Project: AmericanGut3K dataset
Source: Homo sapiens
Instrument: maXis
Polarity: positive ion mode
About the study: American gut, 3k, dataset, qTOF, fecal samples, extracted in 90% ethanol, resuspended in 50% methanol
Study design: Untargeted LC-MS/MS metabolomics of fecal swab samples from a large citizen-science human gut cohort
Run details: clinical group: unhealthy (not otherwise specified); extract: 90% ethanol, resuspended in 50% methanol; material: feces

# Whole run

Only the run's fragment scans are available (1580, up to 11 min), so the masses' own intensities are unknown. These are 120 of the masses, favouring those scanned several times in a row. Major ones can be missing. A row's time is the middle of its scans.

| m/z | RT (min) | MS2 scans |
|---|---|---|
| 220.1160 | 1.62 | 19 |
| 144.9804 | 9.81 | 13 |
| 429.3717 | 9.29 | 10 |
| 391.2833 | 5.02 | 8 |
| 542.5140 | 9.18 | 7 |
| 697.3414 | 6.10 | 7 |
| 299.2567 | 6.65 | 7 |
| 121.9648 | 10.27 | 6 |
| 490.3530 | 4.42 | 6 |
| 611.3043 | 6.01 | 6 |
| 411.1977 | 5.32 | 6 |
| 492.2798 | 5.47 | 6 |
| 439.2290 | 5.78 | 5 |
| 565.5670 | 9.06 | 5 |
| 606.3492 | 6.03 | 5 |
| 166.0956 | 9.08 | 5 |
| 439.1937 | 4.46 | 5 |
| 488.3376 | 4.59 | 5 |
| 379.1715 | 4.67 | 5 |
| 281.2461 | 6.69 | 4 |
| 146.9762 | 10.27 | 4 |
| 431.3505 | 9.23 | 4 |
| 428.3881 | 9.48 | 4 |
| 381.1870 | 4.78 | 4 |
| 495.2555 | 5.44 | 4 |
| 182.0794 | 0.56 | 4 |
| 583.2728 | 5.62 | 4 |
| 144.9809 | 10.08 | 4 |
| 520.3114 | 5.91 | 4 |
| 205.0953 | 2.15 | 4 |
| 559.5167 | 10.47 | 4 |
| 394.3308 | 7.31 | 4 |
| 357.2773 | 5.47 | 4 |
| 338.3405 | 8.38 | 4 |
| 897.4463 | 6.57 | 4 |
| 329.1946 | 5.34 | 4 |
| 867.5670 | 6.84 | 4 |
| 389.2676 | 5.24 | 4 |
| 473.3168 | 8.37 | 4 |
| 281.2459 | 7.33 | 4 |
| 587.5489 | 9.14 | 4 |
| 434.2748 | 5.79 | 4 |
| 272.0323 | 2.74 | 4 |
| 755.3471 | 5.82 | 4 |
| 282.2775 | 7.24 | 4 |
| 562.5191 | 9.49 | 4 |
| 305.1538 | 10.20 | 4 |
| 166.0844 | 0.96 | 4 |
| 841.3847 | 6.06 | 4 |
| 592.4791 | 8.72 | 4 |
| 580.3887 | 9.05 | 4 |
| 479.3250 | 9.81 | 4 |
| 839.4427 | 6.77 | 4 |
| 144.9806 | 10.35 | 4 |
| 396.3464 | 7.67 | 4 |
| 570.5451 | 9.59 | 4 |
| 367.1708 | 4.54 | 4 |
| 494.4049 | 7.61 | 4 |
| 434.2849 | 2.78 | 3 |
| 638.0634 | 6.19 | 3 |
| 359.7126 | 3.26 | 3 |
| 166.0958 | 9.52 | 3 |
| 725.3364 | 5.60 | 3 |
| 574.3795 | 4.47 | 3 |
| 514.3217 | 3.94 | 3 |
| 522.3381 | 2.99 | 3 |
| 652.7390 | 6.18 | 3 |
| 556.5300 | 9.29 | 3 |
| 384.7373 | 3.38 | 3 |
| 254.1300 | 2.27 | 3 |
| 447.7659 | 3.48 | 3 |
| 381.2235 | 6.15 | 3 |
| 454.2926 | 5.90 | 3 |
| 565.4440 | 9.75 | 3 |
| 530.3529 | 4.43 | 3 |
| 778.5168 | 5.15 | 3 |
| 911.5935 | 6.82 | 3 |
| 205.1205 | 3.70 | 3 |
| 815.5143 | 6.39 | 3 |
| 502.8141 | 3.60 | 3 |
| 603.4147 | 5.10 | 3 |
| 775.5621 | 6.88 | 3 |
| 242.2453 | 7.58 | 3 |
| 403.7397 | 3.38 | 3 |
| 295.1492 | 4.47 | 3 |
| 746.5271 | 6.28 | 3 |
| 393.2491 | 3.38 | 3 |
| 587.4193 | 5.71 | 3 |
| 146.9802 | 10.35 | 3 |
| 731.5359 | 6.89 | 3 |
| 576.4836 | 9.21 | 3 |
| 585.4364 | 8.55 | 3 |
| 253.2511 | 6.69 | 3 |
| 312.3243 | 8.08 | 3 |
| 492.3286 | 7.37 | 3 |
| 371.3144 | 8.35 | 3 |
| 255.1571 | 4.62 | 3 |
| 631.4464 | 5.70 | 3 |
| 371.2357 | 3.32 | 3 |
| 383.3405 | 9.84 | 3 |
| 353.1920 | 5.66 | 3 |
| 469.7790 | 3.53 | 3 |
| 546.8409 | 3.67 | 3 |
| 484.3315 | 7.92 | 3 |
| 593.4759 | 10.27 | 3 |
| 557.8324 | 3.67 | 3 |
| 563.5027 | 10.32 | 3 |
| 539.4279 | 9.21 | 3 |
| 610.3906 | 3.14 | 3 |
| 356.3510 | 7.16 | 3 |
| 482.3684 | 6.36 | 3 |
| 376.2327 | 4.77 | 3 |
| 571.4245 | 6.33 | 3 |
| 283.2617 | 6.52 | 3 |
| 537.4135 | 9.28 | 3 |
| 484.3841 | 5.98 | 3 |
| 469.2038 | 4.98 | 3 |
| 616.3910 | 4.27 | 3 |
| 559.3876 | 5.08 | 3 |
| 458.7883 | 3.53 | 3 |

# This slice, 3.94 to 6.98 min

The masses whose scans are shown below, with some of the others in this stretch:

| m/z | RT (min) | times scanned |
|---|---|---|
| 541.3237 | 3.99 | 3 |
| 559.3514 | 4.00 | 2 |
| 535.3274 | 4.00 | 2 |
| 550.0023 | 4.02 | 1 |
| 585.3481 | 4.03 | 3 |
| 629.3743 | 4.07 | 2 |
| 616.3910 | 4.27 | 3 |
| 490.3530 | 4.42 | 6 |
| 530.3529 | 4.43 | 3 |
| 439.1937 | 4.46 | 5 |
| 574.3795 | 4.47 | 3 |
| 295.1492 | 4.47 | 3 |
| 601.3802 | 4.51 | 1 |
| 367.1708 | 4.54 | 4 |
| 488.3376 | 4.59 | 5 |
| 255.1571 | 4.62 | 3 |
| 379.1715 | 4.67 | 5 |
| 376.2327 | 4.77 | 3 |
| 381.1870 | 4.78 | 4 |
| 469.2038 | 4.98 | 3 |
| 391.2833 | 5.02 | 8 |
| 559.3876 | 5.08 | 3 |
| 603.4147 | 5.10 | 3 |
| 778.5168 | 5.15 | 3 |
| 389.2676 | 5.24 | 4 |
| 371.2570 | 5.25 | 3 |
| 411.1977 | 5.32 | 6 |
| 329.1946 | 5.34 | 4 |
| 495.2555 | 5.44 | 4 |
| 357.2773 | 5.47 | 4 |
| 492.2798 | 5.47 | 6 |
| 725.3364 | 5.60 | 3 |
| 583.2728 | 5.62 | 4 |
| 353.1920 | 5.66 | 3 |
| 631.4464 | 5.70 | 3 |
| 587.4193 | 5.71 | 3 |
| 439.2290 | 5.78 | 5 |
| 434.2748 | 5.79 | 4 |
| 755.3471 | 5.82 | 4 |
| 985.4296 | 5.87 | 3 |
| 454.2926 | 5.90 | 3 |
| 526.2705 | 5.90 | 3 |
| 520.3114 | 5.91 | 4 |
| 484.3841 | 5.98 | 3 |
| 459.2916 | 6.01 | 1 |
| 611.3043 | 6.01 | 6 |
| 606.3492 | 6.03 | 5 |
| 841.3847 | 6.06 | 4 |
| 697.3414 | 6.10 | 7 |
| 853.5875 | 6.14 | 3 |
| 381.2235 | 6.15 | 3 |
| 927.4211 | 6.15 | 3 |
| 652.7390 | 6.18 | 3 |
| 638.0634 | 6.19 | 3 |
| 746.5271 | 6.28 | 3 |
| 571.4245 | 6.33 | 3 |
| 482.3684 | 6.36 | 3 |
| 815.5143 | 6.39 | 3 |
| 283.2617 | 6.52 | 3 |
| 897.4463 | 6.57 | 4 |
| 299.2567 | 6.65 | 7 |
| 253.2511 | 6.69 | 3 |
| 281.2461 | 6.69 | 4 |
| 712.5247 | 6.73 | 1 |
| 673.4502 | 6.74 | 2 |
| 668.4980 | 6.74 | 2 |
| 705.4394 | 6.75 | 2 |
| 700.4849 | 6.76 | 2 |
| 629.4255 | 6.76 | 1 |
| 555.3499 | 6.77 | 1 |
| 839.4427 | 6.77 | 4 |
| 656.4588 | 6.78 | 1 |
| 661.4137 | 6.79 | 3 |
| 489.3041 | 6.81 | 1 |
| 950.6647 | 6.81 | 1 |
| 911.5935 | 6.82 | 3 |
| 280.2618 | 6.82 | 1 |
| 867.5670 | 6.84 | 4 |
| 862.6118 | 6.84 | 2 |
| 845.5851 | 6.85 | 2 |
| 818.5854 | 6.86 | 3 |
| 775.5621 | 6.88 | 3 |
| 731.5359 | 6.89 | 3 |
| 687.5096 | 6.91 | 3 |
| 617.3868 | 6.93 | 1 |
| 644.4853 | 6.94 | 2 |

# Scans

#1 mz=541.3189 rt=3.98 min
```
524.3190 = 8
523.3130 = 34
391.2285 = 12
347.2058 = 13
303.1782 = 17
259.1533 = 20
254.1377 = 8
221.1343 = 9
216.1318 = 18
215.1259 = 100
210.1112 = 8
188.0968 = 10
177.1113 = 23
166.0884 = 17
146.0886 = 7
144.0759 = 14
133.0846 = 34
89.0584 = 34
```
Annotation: Best ion formula, uncertain: C25H49O12+. (p = 0.71).
Chance of each structure for C25H48O12 [M+H]+:
- O=C(O)CCCCCCCC(=O)OCCOCCOCCOCCOCCOCCOCCOCCO (in silico), p=0.17
- not listed, p=0.83

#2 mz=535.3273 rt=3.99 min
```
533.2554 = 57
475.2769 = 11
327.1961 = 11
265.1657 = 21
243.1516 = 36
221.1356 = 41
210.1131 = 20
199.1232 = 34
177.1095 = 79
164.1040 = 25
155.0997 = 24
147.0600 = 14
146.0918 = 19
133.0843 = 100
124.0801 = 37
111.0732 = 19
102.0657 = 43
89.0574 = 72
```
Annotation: Best ion formula, uncertain: C30H47O8+. A better scan would help confirm this. (p = 0.76)

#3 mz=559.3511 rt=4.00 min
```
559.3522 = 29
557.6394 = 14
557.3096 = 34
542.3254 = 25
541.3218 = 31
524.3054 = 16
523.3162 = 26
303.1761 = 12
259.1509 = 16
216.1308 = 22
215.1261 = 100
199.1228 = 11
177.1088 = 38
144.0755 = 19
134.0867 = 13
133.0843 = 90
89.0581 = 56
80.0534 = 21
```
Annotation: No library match. Ranked ion formulas (unconfirmed): C28H51N2O9+, score 0.11. Neutral losses: NH3 to 542.3254. Fragments with one fitting formula: 89.0581 C4H9O2+. Possible markers: 89.0581 (polyethylene glycol unit).

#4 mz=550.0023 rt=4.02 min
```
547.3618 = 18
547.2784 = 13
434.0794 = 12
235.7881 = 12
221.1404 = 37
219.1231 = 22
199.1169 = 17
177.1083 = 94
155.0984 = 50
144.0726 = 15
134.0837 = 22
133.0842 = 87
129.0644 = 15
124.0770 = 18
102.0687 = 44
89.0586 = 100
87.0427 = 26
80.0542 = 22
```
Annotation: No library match. Formula: undetermined. Fragments with one fitting formula: 89.0586 C4H9O2+, 87.0427 C4H7O2+. Possible markers: 89.0586 (polyethylene glycol unit).

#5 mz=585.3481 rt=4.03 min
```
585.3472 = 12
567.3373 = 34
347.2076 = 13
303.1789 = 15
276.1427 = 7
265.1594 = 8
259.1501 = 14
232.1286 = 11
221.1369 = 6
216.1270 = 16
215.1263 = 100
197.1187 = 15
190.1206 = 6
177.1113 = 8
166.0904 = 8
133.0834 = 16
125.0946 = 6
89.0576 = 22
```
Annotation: Likely formula C27H52O13 ([M+H]+, ion C27H53O13+). (p = 0.91).
Chance of each structure for C27H52O13 [M+H]+:
- O=C(O)CCCCCCCC(=O)OCCOCCOCCOCCOCCOCCOCCOCCOCCO (in silico), p=0.17
- O=C(CCCCCCCC(=O)OCCOCCOCCOCCOCCO)OCCOCCOCCOCCO (in silico), p=0.04
- not listed, p=0.79

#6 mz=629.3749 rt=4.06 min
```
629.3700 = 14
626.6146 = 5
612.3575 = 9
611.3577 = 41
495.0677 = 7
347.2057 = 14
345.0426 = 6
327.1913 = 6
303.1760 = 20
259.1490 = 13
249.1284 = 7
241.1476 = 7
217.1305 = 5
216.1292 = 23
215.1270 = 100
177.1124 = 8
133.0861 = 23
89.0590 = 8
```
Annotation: Likely formula C29H56O14 ([M+H]+, ion C29H57O14+). (p = 0.93).
Chance of each structure for C29H56O14 [M+H]+:
- O=C(O)CCCCCCCC(=O)OCCOCCOCCOCCOCCOCCOCCOCCOCCOCCO (in silico), p=0.20
- not listed, p=0.80

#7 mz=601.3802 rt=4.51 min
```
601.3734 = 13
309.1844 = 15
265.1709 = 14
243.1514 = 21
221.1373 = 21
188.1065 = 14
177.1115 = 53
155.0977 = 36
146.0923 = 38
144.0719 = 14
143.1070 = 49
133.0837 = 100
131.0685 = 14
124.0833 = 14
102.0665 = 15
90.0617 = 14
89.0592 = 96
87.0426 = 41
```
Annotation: Best ion formula, uncertain: C28H57O13+. A better scan would help confirm this. (p = 0.79)

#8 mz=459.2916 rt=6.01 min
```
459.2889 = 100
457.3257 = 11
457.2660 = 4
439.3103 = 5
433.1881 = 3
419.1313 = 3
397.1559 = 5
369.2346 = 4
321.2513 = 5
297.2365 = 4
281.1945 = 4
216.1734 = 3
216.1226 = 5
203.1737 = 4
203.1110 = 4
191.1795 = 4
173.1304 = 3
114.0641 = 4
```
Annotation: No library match. Formula: undetermined. Neutral losses: C6H10O5 to 297.2365.

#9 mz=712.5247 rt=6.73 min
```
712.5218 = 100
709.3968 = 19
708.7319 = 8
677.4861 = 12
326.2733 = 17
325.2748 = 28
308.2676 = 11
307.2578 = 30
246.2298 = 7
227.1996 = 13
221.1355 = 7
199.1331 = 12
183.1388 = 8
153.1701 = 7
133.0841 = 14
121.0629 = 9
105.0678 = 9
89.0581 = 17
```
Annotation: Best ion formula, uncertain: C36H74NO12+. A better scan would help confirm this. (p = 0.77)

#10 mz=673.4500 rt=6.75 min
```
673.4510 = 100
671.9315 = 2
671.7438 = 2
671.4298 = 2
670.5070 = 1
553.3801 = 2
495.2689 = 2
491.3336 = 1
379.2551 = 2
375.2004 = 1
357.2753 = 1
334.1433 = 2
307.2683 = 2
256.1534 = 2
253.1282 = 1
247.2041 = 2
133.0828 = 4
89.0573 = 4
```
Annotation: Best ion formula, uncertain: C36H65O11+. A better scan would help confirm this.

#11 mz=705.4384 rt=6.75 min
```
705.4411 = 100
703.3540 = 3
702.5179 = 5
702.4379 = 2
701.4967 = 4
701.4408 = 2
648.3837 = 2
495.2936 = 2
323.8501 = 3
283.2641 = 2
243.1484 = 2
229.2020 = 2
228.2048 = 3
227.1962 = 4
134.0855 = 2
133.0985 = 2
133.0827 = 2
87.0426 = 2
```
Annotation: Composition C34H66NaO13+; not identified further. A better scan would help confirm this.

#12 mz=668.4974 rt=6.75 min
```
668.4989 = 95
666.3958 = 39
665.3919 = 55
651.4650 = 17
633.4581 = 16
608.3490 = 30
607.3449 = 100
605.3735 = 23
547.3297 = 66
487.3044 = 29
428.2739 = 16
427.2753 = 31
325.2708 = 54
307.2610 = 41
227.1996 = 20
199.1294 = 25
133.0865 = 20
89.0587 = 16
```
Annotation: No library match. Formula: undetermined. Neutral losses: NH3 to 651.4650, H2O + NH3 to 633.4581. Fragments with one fitting formula: 89.0587 C4H9O2+. Possible markers: 89.0587 (polyethylene glycol unit).

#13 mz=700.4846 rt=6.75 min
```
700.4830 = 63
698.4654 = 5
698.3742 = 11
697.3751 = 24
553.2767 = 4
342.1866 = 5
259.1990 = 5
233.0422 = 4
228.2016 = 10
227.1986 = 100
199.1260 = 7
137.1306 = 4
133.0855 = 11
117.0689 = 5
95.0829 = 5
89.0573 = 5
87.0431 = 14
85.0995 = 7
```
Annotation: Likely CCCCCCCCCCCC(=O)OCCOCCOCCOCCOCCOCCOCCOCCOCCOCCOC(C)=O or a close isomer (C34H66O13, [M+NH4]+). (p = 0.72)

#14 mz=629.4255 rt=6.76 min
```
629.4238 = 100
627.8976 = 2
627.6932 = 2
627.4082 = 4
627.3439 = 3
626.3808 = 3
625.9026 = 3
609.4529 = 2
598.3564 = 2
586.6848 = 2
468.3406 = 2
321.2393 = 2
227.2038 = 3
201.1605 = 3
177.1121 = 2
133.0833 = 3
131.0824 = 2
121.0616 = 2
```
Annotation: Best ion formula, uncertain: C34H61O10+. A better scan would help confirm this.

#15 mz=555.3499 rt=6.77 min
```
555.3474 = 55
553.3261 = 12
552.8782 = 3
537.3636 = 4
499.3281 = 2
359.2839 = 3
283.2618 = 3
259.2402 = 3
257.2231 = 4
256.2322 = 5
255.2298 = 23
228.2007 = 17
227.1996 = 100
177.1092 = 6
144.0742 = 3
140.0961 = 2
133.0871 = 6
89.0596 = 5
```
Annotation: Likely formula C28H52O9 ([M+Na]+, ion C28H52NaO9+). A better scan would help confirm this. (p = 0.85).
Chance of each structure for C28H52O9 [M+Na]+:
- CCCCCCCCCC(CC(=O)O)OC(=O)CC(CCCCCCC)OC1OC(C)C(O)C(O)C1O, p=0.11
- CCCCCCCCCC(CC(=O)OC(CCCCCCC)CC(=O)O)OC1OC(C)C(O)C(O)C1O, p=0.07
- not listed, p=0.82

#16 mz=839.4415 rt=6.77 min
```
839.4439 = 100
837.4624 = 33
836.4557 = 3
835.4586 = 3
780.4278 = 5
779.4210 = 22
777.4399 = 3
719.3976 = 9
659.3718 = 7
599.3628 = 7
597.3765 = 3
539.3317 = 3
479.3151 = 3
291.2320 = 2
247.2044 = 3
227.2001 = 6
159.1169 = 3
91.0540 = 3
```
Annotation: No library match. Formula: undetermined. Neutral losses: C2H4O2 to 779.4210, C6H12O6 to 659.3718.

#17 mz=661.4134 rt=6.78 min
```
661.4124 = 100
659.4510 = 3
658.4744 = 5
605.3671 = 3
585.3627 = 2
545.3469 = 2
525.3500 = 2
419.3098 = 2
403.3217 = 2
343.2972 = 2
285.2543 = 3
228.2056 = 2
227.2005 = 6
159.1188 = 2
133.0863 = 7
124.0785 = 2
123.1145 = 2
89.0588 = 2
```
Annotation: Best ion formula, uncertain: C34H61O12+. A better scan would help confirm this.

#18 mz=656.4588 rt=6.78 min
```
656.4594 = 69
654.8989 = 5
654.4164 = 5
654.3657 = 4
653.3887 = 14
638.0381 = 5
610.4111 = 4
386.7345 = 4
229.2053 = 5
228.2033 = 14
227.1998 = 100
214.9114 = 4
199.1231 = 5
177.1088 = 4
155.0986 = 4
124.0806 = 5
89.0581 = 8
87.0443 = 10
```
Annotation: Best ion formula, uncertain: C32H66NO12+. A better scan would help confirm this. (p = 0.76)

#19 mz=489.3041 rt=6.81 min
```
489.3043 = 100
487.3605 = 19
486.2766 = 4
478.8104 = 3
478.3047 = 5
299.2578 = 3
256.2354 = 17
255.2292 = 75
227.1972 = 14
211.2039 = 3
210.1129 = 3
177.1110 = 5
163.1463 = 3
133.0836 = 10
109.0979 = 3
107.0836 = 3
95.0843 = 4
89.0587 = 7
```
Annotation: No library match. Ranked ion formulas (unconfirmed): C25H45O9+, score 0.31. Fragments with one fitting formula: 89.0587 C4H9O2+.

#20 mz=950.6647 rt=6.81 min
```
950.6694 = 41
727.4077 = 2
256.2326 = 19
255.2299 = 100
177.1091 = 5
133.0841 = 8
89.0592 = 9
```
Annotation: Likely CCCCCCCCCCCCCC(=O)OCCOCCOCCOCCOCCOCCOCCOCCOCCOCCOCCOCCOCCOCCOCCOCCO or a close isomer (C46H92O18, [M+NH4]+). (p = 0.73) Class: Fatty Acyls.

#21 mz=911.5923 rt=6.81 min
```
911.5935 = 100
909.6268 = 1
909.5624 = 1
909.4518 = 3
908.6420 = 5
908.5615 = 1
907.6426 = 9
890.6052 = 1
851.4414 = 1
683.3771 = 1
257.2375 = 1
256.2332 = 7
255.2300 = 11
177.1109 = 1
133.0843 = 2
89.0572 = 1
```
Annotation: Likely CCCCCCCCCCCCCC(=O)OCCOCCOCCOCCOCCOCCOCCOCCOCCOCCOCCOCCOCCOCCOCCO or a close isomer (C44H88O17, [M+Na]+).

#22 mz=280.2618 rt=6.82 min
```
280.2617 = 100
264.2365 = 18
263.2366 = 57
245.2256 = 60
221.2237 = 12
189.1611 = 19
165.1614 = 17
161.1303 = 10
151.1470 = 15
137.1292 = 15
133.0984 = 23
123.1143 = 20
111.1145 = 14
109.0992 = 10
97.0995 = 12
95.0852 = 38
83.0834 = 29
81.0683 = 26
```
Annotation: Likely the lipid FA 18:2 amide (C18H33NO, [M+H]+). (p = 0.76)

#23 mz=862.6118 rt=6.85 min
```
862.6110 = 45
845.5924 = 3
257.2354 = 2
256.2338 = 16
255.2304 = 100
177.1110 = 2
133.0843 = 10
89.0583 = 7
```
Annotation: Likely CCCCCCCCCCCCCC(=O)OCCOCCOCCOCCOCCOCCOCCOCCOCCOCCOCCOCCOCCOCCO or a close isomer (C42H84O16, [M+NH4]+). (p = 0.78) Class: Fatty Acyls.

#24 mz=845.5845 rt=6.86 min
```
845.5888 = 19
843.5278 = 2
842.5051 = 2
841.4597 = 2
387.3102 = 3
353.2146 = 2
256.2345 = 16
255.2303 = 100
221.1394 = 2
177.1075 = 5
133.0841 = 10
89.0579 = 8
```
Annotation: Elutes with scan 23, and together they fit one molecule, C42H84O16, as [M+NH4]+ there and [M+H]+ here. Tentatively CCCCCCCCCCCCCC(=O)OCCOCCOCCOCCOCCOCCOCCOCCOCCOCCOCCOCCOCCOCCO or a related isomer (C42H84O16, [M+H]+). (p = 0.61)

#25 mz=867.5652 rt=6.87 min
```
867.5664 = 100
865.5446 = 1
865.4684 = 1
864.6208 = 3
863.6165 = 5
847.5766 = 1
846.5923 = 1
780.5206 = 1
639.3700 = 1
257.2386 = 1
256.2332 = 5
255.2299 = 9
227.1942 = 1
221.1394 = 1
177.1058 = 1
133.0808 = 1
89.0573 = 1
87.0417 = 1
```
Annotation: Appears at about the same time as scan 23, and the two masses fit one molecule, C42H84O16, as [M+NH4]+ there and [M+Na]+ here. That would make the ion C42H84NaO16+.

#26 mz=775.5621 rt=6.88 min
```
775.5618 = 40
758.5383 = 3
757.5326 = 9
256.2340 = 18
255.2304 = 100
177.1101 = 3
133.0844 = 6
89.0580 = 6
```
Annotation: Best ion formula, uncertain: C39H81O14+. What was isolated is the M+2 isotope of that ion. (p = 0.55)

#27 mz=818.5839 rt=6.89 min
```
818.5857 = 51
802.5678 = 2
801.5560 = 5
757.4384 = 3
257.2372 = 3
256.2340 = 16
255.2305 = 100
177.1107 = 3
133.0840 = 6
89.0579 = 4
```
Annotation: Likely CCCCCCCCCCCCCC(=O)OCCOCCOCCOCCOCCOCCOCCOCCOCCOCCOCCOCCOCCO or a close isomer (C40H80O15, [M+NH4]+). (p = 0.78)

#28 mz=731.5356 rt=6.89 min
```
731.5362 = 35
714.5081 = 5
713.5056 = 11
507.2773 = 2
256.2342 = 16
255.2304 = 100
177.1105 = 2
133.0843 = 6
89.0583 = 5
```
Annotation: Best ion formula, uncertain: C37H77O13+. What was isolated is the M+2 isotope of that ion. (p = 0.54)

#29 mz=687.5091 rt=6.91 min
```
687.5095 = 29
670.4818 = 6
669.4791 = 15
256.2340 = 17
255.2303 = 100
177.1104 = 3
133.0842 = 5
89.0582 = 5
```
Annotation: Best ion formula, uncertain: C35H73O12+. What was isolated is the M+2 isotope of that ion. (p = 0.52)

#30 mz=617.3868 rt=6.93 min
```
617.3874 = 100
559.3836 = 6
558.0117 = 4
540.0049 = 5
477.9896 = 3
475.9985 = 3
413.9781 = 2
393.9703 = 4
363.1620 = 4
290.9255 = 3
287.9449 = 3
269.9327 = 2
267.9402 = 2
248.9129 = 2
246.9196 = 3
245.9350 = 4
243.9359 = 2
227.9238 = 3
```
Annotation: Best ion formula, uncertain: C30H58NaO11+. A better scan would help confirm this.

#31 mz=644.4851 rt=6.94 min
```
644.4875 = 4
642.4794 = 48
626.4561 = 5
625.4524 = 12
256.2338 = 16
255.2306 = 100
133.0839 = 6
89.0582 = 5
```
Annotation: Best ion formula, uncertain: C34H71KNO7+. Another ion of the same compound would help confirm this. (p = 0.66)

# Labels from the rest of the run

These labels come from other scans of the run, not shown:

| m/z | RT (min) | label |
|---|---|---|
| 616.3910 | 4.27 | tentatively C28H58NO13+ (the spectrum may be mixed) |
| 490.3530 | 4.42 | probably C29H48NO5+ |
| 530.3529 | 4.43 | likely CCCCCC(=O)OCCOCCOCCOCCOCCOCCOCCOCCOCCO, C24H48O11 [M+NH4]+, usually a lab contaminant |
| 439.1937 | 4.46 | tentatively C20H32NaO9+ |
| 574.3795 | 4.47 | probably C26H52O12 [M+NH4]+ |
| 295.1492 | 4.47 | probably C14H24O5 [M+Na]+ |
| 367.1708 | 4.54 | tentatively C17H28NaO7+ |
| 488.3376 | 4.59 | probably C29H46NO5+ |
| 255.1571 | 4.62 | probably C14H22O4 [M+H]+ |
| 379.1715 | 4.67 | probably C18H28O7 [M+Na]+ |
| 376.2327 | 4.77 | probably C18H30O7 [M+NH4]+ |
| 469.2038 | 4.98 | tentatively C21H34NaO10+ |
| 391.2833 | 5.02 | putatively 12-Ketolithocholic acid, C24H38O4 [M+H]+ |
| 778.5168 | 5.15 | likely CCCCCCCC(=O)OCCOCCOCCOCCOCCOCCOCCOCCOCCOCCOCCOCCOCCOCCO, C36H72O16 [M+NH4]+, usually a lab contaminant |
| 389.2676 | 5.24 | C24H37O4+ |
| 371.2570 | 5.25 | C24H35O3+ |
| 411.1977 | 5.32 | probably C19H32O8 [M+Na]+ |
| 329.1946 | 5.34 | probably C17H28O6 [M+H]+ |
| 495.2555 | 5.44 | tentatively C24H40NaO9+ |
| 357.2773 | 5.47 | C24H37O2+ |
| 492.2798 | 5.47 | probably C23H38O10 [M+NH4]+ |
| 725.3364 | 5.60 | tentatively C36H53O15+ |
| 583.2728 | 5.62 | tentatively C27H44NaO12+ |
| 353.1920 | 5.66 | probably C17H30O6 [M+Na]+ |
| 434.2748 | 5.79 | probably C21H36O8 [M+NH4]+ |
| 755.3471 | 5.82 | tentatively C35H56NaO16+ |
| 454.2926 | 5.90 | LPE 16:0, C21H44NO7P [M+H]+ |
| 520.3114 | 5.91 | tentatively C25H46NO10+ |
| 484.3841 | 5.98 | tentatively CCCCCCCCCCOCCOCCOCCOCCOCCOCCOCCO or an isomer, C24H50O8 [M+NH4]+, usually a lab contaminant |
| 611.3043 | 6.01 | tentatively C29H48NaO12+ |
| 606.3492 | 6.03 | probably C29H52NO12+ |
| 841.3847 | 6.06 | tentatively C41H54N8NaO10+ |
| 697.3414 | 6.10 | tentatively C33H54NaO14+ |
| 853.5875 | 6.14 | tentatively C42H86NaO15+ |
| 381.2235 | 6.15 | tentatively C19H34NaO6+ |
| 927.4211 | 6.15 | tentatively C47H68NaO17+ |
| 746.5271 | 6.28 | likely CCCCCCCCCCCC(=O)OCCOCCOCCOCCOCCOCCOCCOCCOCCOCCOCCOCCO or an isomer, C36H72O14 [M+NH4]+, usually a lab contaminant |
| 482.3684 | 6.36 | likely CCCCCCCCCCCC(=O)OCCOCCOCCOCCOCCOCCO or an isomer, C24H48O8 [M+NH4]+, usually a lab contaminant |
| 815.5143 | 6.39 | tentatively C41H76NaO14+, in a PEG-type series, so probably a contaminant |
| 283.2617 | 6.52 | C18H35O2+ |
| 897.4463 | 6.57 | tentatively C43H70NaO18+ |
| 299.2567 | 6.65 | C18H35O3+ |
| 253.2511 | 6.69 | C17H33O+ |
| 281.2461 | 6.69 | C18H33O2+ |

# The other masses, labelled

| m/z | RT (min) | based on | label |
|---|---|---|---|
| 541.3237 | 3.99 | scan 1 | tentatively C25H49O12+, in a PEG-type series, so probably a contaminant |
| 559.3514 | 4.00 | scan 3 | unassigned |
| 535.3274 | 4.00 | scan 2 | tentatively C30H47O8+, in a PEG-type series, so probably a contaminant |
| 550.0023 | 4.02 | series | probably a PEG-type polymer or detergent, one of a series 44.026 Da apart in neutral mass |
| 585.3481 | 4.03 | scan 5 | probably C27H52O13 [M+H]+, in a PEG-type series, so probably a contaminant |
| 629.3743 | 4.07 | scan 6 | probably C29H56O14 [M+H]+, in a PEG-type series, so probably a contaminant |
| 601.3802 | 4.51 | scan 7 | tentatively C28H57O13+ |
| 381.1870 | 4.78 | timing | probably [M+Na]+ of the molecule that gives 376.2327 (C18H30O7) |
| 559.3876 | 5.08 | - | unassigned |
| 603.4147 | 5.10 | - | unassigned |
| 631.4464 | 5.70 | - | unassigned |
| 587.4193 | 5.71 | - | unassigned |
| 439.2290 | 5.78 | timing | probably [M+Na]+ of the molecule that gives 434.2748 (C21H36O8) |
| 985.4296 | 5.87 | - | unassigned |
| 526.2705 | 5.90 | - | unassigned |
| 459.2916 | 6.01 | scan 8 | unassigned |
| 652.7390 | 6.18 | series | probably a PEG-type polymer or detergent, one of a series 44.026 Da apart in neutral mass |
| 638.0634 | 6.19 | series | probably a PEG-type polymer or detergent, one of a series 44.026 Da apart in neutral mass |
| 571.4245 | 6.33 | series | probably a PEG-type polymer or detergent, one of a series 44.026 Da apart in neutral mass |
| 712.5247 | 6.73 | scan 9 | tentatively C36H74NO12+ |
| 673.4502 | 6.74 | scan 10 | tentatively C36H65O11+ |
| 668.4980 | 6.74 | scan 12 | unassigned |
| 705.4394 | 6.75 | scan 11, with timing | probably [M+Na]+ of the molecule that gives 700.4849 (C34H66O13), usually a lab contaminant |
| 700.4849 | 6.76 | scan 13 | likely CCCCCCCCCCCC(=O)OCCOCCOCCOCCOCCOCCOCCOCCOCCOCCOC(C)=O or an isomer, C34H66O13 [M+NH4]+, usually a lab contaminant |
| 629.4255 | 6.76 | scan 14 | tentatively C34H61O10+ |
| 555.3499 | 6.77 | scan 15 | probably C28H52O9 [M+Na]+ |
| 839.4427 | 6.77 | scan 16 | unassigned |
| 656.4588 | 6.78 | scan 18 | tentatively C32H66NO12+ |
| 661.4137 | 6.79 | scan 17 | tentatively C34H61O12+ |
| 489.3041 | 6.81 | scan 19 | unassigned |
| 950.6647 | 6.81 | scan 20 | likely CCCCCCCCCCCCCC(=O)OCCOCCOCCOCCOCCOCCOCCOCCOCCOCCOCCOCCOCCOCCOCCOCCO or an isomer, C46H92O18 [M+NH4]+, usually a lab contaminant |
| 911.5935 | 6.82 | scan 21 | likely CCCCCCCCCCCCCC(=O)OCCOCCOCCOCCOCCOCCOCCOCCOCCOCCOCCOCCOCCOCCOCCO or an isomer, C44H88O17 [M+Na]+, usually a lab contaminant |
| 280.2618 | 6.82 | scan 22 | likely FA 18:2 amide, C18H33NO [M+H]+ |
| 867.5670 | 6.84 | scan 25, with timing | probably [M+Na]+ of the molecule that gives 862.6118 (C42H84O16), usually a lab contaminant |
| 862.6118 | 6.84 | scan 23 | likely CCCCCCCCCCCCCC(=O)OCCOCCOCCOCCOCCOCCOCCOCCOCCOCCOCCOCCOCCOCCO or an isomer, C42H84O16 [M+NH4]+, usually a lab contaminant |
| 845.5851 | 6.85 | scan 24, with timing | probably [M+H]+ of the molecule that gives 862.6118 (C42H84O16), usually a lab contaminant |
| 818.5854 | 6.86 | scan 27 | likely CCCCCCCCCCCCCC(=O)OCCOCCOCCOCCOCCOCCOCCOCCOCCOCCOCCOCCOCCO or an isomer, C40H80O15 [M+NH4]+, usually a lab contaminant |
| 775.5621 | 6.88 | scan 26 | perhaps an isotope peak of C39H81O14+ |
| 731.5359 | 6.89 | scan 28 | perhaps an isotope peak of C37H77O13+ |
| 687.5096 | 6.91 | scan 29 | perhaps an isotope peak of C35H73O12+ |
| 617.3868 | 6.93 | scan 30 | tentatively C30H58NaO11+ |
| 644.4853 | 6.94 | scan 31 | tentatively C34H71KNO7+ |

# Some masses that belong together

- At 4.77 min, 2 masses probably come from one molecule, C18H30O7: 376.2327 [M+NH4]+ and 381.1870 [M+Na]+.
- At 5.79 min, 2 masses probably come from one molecule, C21H36O8: 434.2748 [M+NH4]+ and 439.2290 [M+Na]+.
- At 6.76 min, 2 masses probably come from one molecule, likely CCCCCCCCCCCC(=O)OCCOCCOCCOCCOCCOCCOCCOCCOCCOCCOC(C)=O or an isomer (C34H66O13), usually a lab contaminant: 700.4849 [M+NH4]+ and 705.4394 [M+Na]+.
- At 6.84 min, 3 masses probably come from one molecule, likely CCCCCCCCCCCCCC(=O)OCCOCCOCCOCCOCCOCCOCCOCCOCCOCCOCCOCCOCCOCCO or an isomer (C42H84O16), usually a lab contaminant: 862.6118 [M+NH4]+, 845.5851 [M+H]+ and 867.5670 [M+Na]+.